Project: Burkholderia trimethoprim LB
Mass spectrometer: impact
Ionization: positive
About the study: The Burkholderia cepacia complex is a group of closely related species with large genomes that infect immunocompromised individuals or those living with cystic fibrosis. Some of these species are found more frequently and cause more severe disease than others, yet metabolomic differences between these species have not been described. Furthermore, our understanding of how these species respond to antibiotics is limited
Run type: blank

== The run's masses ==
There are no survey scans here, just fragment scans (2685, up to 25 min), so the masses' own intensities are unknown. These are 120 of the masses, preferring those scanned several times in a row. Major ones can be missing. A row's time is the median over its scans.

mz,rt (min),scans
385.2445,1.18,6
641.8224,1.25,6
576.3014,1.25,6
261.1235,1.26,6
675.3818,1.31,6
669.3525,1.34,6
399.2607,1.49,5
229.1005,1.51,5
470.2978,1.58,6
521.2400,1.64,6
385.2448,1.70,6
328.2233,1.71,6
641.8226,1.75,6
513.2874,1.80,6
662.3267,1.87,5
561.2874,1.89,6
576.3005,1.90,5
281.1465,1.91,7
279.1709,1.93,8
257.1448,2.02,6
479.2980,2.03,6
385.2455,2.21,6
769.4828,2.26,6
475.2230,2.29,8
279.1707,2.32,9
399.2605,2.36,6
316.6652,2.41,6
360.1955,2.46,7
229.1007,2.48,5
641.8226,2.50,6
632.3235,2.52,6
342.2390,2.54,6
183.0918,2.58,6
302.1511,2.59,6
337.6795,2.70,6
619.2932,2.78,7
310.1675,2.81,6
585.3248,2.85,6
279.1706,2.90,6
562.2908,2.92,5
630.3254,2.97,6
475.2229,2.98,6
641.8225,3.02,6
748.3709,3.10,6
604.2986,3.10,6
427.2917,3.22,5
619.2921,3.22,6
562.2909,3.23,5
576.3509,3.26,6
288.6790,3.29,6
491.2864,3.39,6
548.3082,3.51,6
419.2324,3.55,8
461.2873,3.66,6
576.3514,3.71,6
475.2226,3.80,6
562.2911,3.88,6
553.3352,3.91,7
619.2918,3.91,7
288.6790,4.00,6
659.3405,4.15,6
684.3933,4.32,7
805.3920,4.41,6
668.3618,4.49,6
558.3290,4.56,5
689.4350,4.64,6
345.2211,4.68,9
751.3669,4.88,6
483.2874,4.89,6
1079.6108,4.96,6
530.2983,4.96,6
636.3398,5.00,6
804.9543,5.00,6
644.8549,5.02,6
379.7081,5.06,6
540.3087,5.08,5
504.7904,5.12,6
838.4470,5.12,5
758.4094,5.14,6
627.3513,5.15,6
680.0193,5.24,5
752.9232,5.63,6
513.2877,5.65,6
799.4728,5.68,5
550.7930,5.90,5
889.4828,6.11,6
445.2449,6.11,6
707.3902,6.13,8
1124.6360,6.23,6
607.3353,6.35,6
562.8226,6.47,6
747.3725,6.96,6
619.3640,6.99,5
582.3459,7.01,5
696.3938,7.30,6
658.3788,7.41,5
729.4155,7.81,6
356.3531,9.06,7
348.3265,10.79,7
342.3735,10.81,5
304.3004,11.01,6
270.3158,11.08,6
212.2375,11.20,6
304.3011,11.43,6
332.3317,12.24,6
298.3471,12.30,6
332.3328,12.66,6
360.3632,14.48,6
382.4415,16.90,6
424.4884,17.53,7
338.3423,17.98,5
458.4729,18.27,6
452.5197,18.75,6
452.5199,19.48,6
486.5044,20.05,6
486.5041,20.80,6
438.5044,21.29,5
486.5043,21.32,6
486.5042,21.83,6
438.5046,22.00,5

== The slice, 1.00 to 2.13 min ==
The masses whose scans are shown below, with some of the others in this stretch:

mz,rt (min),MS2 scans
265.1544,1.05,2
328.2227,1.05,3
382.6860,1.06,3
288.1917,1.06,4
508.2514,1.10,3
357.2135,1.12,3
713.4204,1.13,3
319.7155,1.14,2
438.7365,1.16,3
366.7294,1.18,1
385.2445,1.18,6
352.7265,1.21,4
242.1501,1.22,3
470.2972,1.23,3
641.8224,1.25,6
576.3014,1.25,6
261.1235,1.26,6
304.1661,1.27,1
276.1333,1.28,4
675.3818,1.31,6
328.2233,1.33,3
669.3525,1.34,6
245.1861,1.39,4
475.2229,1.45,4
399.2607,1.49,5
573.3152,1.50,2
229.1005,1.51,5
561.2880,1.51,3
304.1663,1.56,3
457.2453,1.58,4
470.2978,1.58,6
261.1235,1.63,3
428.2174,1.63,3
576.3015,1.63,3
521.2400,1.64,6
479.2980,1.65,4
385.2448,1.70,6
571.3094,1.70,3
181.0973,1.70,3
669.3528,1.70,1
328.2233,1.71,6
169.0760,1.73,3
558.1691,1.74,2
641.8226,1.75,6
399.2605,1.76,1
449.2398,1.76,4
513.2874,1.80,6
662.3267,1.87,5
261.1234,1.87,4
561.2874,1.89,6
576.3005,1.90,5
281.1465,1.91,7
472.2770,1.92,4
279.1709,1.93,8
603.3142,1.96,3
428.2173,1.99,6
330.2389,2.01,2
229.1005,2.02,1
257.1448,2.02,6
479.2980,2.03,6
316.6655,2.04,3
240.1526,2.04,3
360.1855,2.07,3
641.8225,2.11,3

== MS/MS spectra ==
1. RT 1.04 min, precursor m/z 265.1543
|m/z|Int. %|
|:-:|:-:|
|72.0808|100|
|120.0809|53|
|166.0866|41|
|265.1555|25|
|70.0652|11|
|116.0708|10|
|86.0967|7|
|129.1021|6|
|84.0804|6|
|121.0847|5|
Level 3: C14H20N2O3 | [M+H]+ | Valylphenylalanine or isomer | CC(C)C(N)C(O)=NC(Cc1ccccc1)C(=O)O. Class: Carboxylic acids and derivatives.
Peaks:
  265.1555: precursor
  166.0866: C9H12NO2+
  72.0808: C4H10N+

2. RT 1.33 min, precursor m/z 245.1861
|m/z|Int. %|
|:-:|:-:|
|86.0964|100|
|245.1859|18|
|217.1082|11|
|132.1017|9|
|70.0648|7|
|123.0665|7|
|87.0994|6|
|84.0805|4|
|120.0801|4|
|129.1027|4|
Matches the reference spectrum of Leucylleucine. Formula C12H24N2O3, ion [M+H]+, structure CC(C)CC(N)C(=O)NC(CC(C)C)C(=O)O. Could also be H-Leu-Ile-OH (CCC(C)C(NC(=O)C(N)CC(C)C)C(=O)O). (Organic acids and derivatives > Carboxylic acids and derivatives).
Peaks:
  245.1859: precursor
  132.1017: C6H14NO2+
  129.1027: C6H13N2O+
  86.0964: C5H12N+
  84.0805: C5H10N+
  70.0648: C4H8N+

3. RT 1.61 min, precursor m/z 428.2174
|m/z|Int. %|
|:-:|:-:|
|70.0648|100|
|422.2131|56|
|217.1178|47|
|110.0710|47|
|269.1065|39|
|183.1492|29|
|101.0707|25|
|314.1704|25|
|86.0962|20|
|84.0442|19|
By mass alone: 110.0710 C5H8N3+, 101.0707 C4H9N2O+, 86.0962 C5H12N+, 84.0442 C4H6NO+, 70.0648 C4H8N+. Formula: undetermined. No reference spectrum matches.

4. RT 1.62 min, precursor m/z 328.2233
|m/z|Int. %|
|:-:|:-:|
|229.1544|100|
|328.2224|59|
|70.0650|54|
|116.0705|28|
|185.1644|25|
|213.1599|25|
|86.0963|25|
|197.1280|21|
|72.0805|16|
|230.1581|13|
[M+H]+ of C16H29N3O4; a weak lead is Diprotin B, CC(C)CC(NC(=O)C1CCCN1C(=O)C(N)C(C)C)C(=O)O or something close to it. (p = 0.52). Likely class: Carboxylic acids and derivatives.
Peaks:
  328.2224: precursor
  229.1544: C11H21N2O3+
  213.1599: C11H21N2O2+
  197.1280: C10H17N2O2+
  185.1644: C10H21N2O+
  116.0705: C5H10NO2+
  86.0963: C5H12N+
  72.0805: C4H10N+
  70.0650: C4H8N+
Candidates for C16H29N3O4 [M+H]+, with the chance of each:
  Diprotin B, CC(C)CC(NC(=O)C1CCCN1C(=O)C(N)C(C)C)C(=O)O 30%
  CCC(C)C(NC(=O)C1CCCN1C(=O)C(N)C(C)C)C(=O)O 11%
  not listed 59%

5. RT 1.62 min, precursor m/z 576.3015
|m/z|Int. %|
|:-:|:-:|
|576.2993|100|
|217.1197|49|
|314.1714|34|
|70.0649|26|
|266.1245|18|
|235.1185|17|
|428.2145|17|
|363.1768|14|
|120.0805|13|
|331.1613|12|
Ion formula probably C23H42N7O10+. The call may need more than this one scan. (p = 0.65).
Peaks:
  576.2993: precursor
  428.2145: C18H30N5O7+
  363.1768: C15H27N2O8+
  331.1613: C13H23N4O6+
  266.1245: C11H16N5O3+
  217.1197: C10H13N6+
  70.0649: C4H8N+

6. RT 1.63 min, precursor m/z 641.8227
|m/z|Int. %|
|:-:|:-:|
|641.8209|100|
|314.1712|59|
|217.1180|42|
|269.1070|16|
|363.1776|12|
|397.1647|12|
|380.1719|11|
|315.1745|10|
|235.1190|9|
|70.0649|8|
By mass alone: 70.0649 C4H8N+. Formula: undetermined. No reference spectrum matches.

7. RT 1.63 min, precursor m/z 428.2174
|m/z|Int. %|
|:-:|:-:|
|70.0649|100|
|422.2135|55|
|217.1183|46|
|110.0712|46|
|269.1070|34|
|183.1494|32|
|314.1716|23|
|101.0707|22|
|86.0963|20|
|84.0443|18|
By mass alone: 110.0712 C5H8N3+, 101.0707 C4H9N2O+, 86.0963 C5H12N+, 84.0443 C4H6NO+, 70.0649 C4H8N+. Formula: undetermined. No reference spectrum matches.

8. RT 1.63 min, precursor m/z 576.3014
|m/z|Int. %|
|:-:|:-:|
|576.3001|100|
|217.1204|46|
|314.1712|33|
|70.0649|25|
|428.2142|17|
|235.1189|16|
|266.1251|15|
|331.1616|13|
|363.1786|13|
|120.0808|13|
Ion formula probably C23H42N7O10+. The call may need more than this one scan. (p = 0.54).
Peaks:
  576.3001: precursor
  428.2142: C18H30N5O7+
  331.1616: C13H23N4O6+
  266.1251: C11H16N5O3+
  235.1189: C11H15N4O2+
  70.0649: C4H8N+

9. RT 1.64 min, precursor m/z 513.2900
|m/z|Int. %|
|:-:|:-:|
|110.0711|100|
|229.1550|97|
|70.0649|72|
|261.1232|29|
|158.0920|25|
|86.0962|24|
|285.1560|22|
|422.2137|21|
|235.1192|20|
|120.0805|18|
By mass alone: 158.0920 C6H12N3O2+, 110.0711 C5H8N3+, 86.0962 C5H12N+, 70.0649 C4H8N+. Formula: undetermined. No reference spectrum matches.

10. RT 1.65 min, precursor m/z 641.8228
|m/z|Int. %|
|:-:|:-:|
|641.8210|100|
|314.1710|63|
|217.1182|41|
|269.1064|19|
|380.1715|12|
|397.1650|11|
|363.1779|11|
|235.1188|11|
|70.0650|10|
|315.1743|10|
By mass alone: 70.0650 C4H8N+. Formula: undetermined. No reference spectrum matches.

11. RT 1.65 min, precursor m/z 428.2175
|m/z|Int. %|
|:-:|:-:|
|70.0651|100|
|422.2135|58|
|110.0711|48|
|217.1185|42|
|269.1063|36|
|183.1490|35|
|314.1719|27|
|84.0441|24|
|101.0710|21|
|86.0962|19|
By mass alone: 110.0711 C5H8N3+, 101.0710 C4H9N2O+, 86.0962 C5H12N+, 84.0441 C4H6NO+, 70.0651 C4H8N+. Formula: undetermined. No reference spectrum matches.

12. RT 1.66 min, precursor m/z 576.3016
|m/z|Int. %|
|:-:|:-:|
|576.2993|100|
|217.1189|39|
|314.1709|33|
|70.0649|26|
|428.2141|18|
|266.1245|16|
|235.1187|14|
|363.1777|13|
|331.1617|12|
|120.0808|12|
Ion formula probably C23H42N7O10+. The call may need more than this one scan. (p = 0.60).
Peaks:
  576.2993: precursor
  428.2141: C18H30N5O7+
  363.1777: C18H25N3O5+•
  331.1617: C13H23N4O6+
  266.1245: C11H16N5O3+
  235.1187: C11H15N4O2+
  70.0649: C4H8N+

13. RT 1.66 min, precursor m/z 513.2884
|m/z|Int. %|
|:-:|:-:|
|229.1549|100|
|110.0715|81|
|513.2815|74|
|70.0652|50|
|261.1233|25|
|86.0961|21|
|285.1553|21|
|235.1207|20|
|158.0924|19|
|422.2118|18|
By mass alone: 158.0924 C6H12N3O2+, 110.0715 C5H8N3+, 86.0961 C5H12N+, 70.0652 C4H8N+. Tentative formulas, best first: C19H41N6O10+ 0.11. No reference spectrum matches.

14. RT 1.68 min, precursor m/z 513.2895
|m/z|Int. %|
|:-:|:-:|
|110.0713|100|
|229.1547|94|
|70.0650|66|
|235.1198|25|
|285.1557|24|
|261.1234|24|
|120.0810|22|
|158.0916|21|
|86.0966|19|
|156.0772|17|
By mass alone: 158.0916 C6H12N3O2+, 110.0713 C5H8N3+, 86.0966 C5H12N+, 70.0650 C4H8N+. Formula: undetermined. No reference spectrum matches.

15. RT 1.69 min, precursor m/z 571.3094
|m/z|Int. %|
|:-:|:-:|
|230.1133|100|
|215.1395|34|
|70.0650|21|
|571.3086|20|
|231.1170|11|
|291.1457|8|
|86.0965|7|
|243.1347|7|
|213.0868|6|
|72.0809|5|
[M+H]+ of C25H42N6O9; a weak lead is CCC(C)C(NC(=O)C(N)CCC(=O)O)C(=O)NC(C(=O)N1CCCC1C(=O)NC(CC(N)=O)C(=O)O)C(C)C or something close to it. (p = 0.53). Likely class: Polypeptides.
Peaks:
  571.3086: precursor
  291.1457: C14H19N4O3+
  230.1133: C9H16N3O4+
  215.1395: C10H19N2O3+
  213.0868: C9H13N2O4+
  86.0965: C5H12N+
  72.0809: C4H10N+
  70.0650: C4H8N+
Candidates for C25H42N6O9 [M+H]+, with the chance of each:
  CCC(C)C(NC(=O)C(N)CCC(=O)O)C(=O)NC(C(=O)N1CCCC1C(=O)NC(CC(N)=O)C(=O)O)C(C)C 40%
  CCC(C)C(NC(=O)CCC(N)C(=O)O)C(=O)NC(C(=O)N1CCCC1C(=O)NC(CC(N)=O)C(=O)O)C(C)C (in silico) 3%
  not listed 57%

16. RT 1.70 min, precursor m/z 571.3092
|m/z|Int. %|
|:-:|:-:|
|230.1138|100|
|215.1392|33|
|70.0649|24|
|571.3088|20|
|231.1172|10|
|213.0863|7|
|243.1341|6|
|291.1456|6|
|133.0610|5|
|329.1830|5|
[M+H]+ of C25H42N6O9; a weak lead is CCC(C)C(NC(=O)C(N)CCC(=O)O)C(=O)NC(C(=O)N1CCCC1C(=O)NC(CC(N)=O)C(=O)O)C(C)C or something close to it. (p = 0.53). Likely class: Polypeptides.
Peaks:
  571.3088: precursor
  291.1456: C14H19N4O3+
  230.1138: C9H16N3O4+
  215.1392: C10H19N2O3+
  213.0863: C9H13N2O4+
  133.0610: C4H9N2O3+
  70.0649: C4H8N+
Candidates for C25H42N6O9 [M+H]+, with the chance of each:
  CCC(C)C(NC(=O)C(N)CCC(=O)O)C(=O)NC(C(=O)N1CCCC1C(=O)NC(CC(N)=O)C(=O)O)C(C)C 40%
  CCC(C)C(NC(=O)CCC(N)C(=O)O)C(=O)NC(C(=O)N1CCCC1C(=O)NC(CC(N)=O)C(=O)O)C(C)C (in silico) 3%
  not listed 57%

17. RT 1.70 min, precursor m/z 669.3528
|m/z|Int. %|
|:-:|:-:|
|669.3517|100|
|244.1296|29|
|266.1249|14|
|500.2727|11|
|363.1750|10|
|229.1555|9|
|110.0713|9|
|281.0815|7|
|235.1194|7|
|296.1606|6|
By mass alone: 110.0713 C5H8N3+. Formula: undetermined. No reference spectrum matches.

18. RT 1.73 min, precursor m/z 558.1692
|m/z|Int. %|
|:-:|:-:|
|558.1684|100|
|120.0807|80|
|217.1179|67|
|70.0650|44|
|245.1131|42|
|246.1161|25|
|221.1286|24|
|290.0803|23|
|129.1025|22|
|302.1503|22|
By mass alone: 129.1025 C6H13N2O+, 70.0650 C4H8N+. Tentative formulas, best first: C30H28N3O6S+ 0.21. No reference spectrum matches.

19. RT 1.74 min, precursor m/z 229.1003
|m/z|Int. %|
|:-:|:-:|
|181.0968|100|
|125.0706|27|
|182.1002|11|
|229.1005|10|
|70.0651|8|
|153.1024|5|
[M+H]+ of C10H16N2O2S; a weak lead is cyclo(methionylpropyl), CSCCC1NC(=O)C2CCCN2C1=O or something close to it. (p = 0.60).
Peaks:
  229.1005: precursor
  181.0968: C9H13N2O2+
  153.1024: C8H13N2O+
  125.0706: C6H9N2O+
  70.0651: C4H8N+

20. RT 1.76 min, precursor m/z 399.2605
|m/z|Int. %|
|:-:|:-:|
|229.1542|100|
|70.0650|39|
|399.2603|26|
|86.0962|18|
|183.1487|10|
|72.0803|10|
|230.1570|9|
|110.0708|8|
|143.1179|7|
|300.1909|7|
[M+H]+ of C19H34N4O5; a weak lead is CCC(C)C(NC(=O)C1CCCN1C(=O)C(NC(=O)C(C)N)C(C)C)C(=O)O or something close to it. (p = 0.52).
Peaks:
  399.2603: precursor
  300.1909: C14H26N3O4+
  229.1542: C11H21N2O3+
  143.1179: C7H15N2O+
  110.0708: C5H8N3+
  86.0962: C5H12N+
  72.0803: C4H10N+
  70.0650: C4H8N+
Candidates for C19H34N4O5 [M+H]+, with the chance of each:
  CCC(C)C(NC(=O)C1CCCN1C(=O)C(NC(=O)C(C)N)C(C)C)C(=O)O 36%
  CC(C)CC(NC(=O)C1CCCN1C(=O)C(NC(=O)C(C)N)C(C)C)C(=O)O (in silico) 3%
  not listed 61%

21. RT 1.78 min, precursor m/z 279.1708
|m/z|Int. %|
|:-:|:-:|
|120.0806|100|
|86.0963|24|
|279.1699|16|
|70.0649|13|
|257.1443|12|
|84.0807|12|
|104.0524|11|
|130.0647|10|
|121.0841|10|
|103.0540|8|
[M+H]+ of C15H22N2O3; a weak lead is H-Leu-Phe-OH, CC(C)CC(N)C(=O)NC(Cc1ccccc1)C(=O)O or something close to it. (p = 0.67). Likely class: Carboxylic acids and derivatives.
Peaks:
  279.1699: precursor
  130.0647: C9H8N+
  103.0540: C8H7+
  86.0963: C5H12N+
  84.0807: C5H10N+
  70.0649: C4H8N+
Candidates for C15H22N2O3 [M+H]+, with the chance of each:
  H-Leu-Phe-OH, CC(C)CC(N)C(=O)NC(Cc1ccccc1)C(=O)O 30%
  Phenylalanylisoleucine, CCC(C)C(NC(=O)C(N)Cc1ccccc1)C(=O)O 11%
  H-Ile-Phe, CCC(C)C(N)C(=O)NC(Cc1ccccc1)C(=O)O 8%
  H-Phe-Leu-OH, CC(C)CC(NC(=O)C(N)Cc1ccccc1)C(=O)O 3%
  not listed 48%

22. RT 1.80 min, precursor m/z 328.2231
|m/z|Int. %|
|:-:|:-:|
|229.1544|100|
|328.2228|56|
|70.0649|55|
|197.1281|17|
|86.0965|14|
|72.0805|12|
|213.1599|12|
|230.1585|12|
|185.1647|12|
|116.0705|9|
[M+H]+ of C16H29N3O4; a weak lead is Diprotin B, CC(C)CC(NC(=O)C1CCCN1C(=O)C(N)C(C)C)C(=O)O or something close to it. (p = 0.52). Likely class: Carboxylic acids and derivatives.
Peaks:
  328.2228: precursor
  229.1544: C11H21N2O3+
  213.1599: C11H21N2O2+
  197.1281: C10H17N2O2+
  185.1647: C10H21N2O+
  116.0705: C5H10NO2+
  86.0965: C5H12N+
  72.0805: C4H10N+
  70.0649: C4H8N+
Candidates for C16H29N3O4 [M+H]+, with the chance of each:
  Diprotin B, CC(C)CC(NC(=O)C1CCCN1C(=O)C(N)C(C)C)C(=O)O 30%
  CCC(C)C(NC(=O)C1CCCN1C(=O)C(N)C(C)C)C(=O)O 11%
  not listed 59%

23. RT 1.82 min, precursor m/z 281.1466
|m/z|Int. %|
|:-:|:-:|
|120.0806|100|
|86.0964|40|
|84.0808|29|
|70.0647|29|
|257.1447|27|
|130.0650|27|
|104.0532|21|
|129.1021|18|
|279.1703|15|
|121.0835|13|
By mass alone: 129.1021 C6H13N2O+, 86.0964 C5H12N+, 84.0808 C5H10N+, 70.0647 C4H8N+. Formula: undetermined. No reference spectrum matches.

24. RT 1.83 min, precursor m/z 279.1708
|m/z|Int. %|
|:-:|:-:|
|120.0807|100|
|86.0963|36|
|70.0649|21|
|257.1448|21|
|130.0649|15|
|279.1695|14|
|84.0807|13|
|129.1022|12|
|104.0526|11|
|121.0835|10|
[M+H]+ of C15H22N2O3; a weak lead is H-Leu-Phe-OH, CC(C)CC(N)C(=O)NC(Cc1ccccc1)C(=O)O or something close to it. (p = 0.66). Likely class: Carboxylic acids and derivatives.
Peaks:
  279.1695: precursor
  130.0649: C9H8N+
  129.1022: C6H13N2O+
  86.0963: C5H12N+
  84.0807: C5H10N+
  70.0649: C4H8N+
Candidates for C15H22N2O3 [M+H]+, with the chance of each:
  H-Leu-Phe-OH, CC(C)CC(N)C(=O)NC(Cc1ccccc1)C(=O)O 30%
  Phenylalanylisoleucine, CCC(C)C(NC(=O)C(N)Cc1ccccc1)C(=O)O 11%
  H-Ile-Phe, CCC(C)C(N)C(=O)NC(Cc1ccccc1)C(=O)O 8%
  H-Phe-Leu-OH, CC(C)CC(NC(=O)C(N)Cc1ccccc1)C(=O)O 3%
  not listed 48%

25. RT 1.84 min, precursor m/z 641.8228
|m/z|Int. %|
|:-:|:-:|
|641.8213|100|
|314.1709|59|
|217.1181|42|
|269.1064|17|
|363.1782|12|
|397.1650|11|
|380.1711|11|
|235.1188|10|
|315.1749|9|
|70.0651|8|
By mass alone: 70.0651 C4H8N+. Formula: undetermined. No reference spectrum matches.

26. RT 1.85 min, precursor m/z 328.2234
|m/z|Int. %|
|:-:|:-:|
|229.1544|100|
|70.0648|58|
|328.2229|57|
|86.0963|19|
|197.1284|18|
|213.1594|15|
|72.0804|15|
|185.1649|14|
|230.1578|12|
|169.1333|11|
[M+H]+ of C16H29N3O4; a weak lead is Diprotin B, CC(C)CC(NC(=O)C1CCCN1C(=O)C(N)C(C)C)C(=O)O or something close to it. (p = 0.52). Likely class: Carboxylic acids and derivatives.
Peaks:
  328.2229: precursor
  229.1544: C11H21N2O3+
  213.1594: C11H21N2O2+
  197.1284: C10H17N2O2+
  185.1649: C10H21N2O+
  169.1333: C9H17N2O+
  86.0963: C5H12N+
  72.0804: C4H10N+
  70.0648: C4H8N+
Candidates for C16H29N3O4 [M+H]+, with the chance of each:
  Diprotin B, CC(C)CC(NC(=O)C1CCCN1C(=O)C(N)C(C)C)C(=O)O 30%
  CCC(C)C(NC(=O)C1CCCN1C(=O)C(N)C(C)C)C(=O)O 11%
  not listed 59%

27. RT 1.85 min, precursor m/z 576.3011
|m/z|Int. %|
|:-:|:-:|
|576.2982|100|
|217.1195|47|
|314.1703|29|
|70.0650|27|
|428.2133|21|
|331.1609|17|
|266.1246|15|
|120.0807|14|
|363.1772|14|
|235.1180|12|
Ion formula probably C23H42N7O10+. The call may need more than this one scan. (p = 0.60).
Peaks:
  576.2982: precursor
  428.2133: C18H30N5O7+
  363.1772: C15H27N2O8+
  314.1703: C14H24N3O5+
  266.1246: C11H16N5O3+
  217.1195: C10H13N6+
  70.0650: C4H8N+

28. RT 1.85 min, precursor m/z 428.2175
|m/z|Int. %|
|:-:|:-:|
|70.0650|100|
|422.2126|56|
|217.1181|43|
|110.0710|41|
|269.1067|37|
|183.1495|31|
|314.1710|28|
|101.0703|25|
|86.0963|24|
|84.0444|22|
By mass alone: 110.0710 C5H8N3+, 101.0703 C4H9N2O+, 86.0963 C5H12N+, 84.0444 C4H6NO+, 70.0650 C4H8N+. Formula: undetermined. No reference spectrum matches.

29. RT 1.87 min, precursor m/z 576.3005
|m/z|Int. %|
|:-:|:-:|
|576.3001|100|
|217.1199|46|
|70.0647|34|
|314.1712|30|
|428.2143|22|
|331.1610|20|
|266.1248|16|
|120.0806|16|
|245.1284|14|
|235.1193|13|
Ion formula probably C23H42N7O10+. The call may need more than this one scan. (p = 0.66).
Peaks:
  576.3001: precursor
  428.2143: C18H30N5O7+
  266.1248: C11H16N5O3+
  245.1284: C14H17N2O2+
  235.1193: C11H15N4O2+
  217.1199: C10H13N6+
  70.0647: C4H8N+

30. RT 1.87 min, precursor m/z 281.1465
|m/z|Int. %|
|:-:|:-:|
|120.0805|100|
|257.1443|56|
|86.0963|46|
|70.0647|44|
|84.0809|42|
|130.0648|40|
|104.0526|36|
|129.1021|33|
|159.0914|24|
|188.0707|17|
By mass alone: 129.1021 C6H13N2O+, 86.0963 C5H12N+, 84.0809 C5H10N+, 70.0647 C4H8N+. Formula: undetermined. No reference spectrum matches.

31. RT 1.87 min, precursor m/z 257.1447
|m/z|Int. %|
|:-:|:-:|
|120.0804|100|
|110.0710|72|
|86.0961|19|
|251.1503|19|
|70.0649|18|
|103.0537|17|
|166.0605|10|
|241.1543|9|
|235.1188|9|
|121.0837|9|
By mass alone: 110.0710 C5H8N3+, 86.0961 C5H12N+, 70.0649 C4H8N+. Formula: undetermined. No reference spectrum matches.

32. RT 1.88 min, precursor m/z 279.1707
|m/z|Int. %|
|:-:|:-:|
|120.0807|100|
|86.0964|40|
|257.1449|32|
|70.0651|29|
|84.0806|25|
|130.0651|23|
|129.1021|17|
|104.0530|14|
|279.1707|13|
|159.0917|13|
C15H23N2O3+; most likely C15H22N2O3 as [M+H]+. No structure assigned. (p = 0.85). Likely class: Carboxylic acids and derivatives.
Peaks:
  279.1707: precursor
  159.0917: C10H11N2+
  130.0651: C9H8N+
  129.1021: C6H13N2O+
  86.0964: C5H12N+
  84.0806: C5H10N+
  70.0651: C4H8N+

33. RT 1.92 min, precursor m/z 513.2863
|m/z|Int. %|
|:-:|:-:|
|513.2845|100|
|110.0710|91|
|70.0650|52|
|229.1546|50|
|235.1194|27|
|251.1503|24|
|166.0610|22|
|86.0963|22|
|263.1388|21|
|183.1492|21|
By mass alone: 110.0710 C5H8N3+, 86.0963 C5H12N+, 70.0650 C4H8N+. Tentative formulas, best first: C31H37N4O3+ 0.10. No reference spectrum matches.

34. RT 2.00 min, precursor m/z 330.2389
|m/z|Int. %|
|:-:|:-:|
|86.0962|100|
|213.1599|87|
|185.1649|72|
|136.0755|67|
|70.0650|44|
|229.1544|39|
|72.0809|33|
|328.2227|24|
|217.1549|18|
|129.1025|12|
C16H32N3O4+; most likely C16H31N3O4 as [M+H]+. No structure assigned. (p = 0.94).
Peaks:
  229.1544: C11H21N2O3+
  217.1549: C10H21N2O3+
  213.1599: C11H21N2O2+
  185.1649: C10H21N2O+
  136.0755: C8H10NO+
  129.1025: C6H13N2O+
  86.0962: C5H12N+
  72.0809: C4H10N+
  70.0650: C4H8N+

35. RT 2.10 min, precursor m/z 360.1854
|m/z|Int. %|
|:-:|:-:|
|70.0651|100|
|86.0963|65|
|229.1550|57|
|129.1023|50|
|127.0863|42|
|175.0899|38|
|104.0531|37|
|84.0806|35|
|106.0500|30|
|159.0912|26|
By mass alone: 159.0912 C10H11N2+, 129.1023 C6H13N2O+, 127.0863 C6H11N2O+, 106.0500 C3H8NO3+, 86.0963 C5H12N+, 84.0806 C5H10N+, 70.0651 C4H8N+. Formula: undetermined. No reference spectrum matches.

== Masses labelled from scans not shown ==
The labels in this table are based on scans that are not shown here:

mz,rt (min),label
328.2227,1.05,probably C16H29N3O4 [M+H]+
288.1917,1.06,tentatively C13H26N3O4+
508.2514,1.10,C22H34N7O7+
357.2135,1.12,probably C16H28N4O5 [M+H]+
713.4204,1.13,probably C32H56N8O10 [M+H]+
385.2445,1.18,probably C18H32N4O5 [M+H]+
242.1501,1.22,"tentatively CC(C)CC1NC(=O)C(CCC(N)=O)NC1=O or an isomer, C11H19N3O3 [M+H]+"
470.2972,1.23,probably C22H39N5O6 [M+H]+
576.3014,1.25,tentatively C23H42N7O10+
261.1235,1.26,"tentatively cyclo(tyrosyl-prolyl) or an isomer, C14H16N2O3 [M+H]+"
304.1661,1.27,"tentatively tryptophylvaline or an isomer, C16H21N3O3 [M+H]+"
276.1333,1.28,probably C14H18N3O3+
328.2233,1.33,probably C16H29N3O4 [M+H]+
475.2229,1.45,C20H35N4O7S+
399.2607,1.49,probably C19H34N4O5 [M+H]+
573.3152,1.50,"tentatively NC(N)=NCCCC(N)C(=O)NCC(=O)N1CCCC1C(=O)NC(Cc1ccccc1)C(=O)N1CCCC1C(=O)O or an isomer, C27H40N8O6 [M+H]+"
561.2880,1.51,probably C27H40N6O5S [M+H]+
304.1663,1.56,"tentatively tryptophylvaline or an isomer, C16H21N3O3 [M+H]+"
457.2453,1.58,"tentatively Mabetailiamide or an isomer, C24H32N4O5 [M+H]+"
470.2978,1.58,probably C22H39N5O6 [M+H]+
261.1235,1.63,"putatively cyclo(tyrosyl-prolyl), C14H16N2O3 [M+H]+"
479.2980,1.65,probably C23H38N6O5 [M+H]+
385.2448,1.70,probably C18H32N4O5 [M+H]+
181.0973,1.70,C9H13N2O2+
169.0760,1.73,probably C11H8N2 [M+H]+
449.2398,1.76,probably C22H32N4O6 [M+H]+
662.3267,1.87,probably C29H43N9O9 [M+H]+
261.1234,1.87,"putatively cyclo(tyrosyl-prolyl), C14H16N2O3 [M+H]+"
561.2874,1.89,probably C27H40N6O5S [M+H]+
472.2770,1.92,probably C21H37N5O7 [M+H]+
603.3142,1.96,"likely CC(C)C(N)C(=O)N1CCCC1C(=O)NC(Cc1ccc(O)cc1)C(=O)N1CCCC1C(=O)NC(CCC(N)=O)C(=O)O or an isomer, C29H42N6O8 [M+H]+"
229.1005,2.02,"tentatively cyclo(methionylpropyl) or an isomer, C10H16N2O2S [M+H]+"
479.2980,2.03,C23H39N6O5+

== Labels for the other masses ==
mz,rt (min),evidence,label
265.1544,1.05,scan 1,"tentatively Valylphenylalanine or an isomer, C14H20N2O3 [M+H]+"
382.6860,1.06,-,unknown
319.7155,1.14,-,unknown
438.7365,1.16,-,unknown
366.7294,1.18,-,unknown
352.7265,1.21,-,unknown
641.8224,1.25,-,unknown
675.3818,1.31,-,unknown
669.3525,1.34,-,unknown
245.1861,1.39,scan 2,"putatively Leucylleucine or an isomer, C12H24N2O3 [M+H]+"
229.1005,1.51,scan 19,"tentatively cyclo(methionylpropyl) or an isomer, C10H16N2O2S [M+H]+"
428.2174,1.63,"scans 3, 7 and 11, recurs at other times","unknown (perhaps background, or a peak's tail)"
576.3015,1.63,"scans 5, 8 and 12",tentatively C23H42N7O10+
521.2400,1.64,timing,probably [2M+H]+ of the molecule that gives 261.1235 (putatively cyclo(tyrosyl-prolyl))
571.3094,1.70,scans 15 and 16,"tentatively CCC(C)C(NC(=O)C(N)CCC(=O)O)C(=O)NC(C(=O)N1CCCC1C(=O)NC(CC(N)=O)C(=O)O)C(C)C or an isomer, C25H42N6O9 [M+H]+"
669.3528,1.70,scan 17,unknown
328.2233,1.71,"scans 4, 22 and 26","tentatively Diprotin B or an isomer, C16H29N3O4 [M+H]+"
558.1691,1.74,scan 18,unknown
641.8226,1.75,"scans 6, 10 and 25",unknown
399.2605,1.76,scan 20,"tentatively CCC(C)C(NC(=O)C1CCCN1C(=O)C(NC(=O)C(C)N)C(C)C)C(=O)O or an isomer, C19H34N4O5 [M+H]+"
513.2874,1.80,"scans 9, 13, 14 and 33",unknown
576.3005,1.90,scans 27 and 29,tentatively C23H42N7O10+
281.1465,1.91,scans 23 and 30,unknown
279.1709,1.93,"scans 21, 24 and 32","tentatively H-Leu-Phe-OH or an isomer, C15H22N2O3 [M+H]+"
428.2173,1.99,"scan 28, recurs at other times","unknown (perhaps background, or a peak's tail)"
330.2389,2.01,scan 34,probably C16H31N3O4 [M+H]+
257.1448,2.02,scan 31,unknown
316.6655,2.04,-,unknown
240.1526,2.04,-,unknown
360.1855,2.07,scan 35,unknown
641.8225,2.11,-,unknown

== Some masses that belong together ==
- At 1.63 min, 2 masses probably come from one molecule, putatively cyclo(tyrosyl-prolyl) (C14H16N2O3): 261.1235 [M+H]+ and 521.2400 [2M+H]+.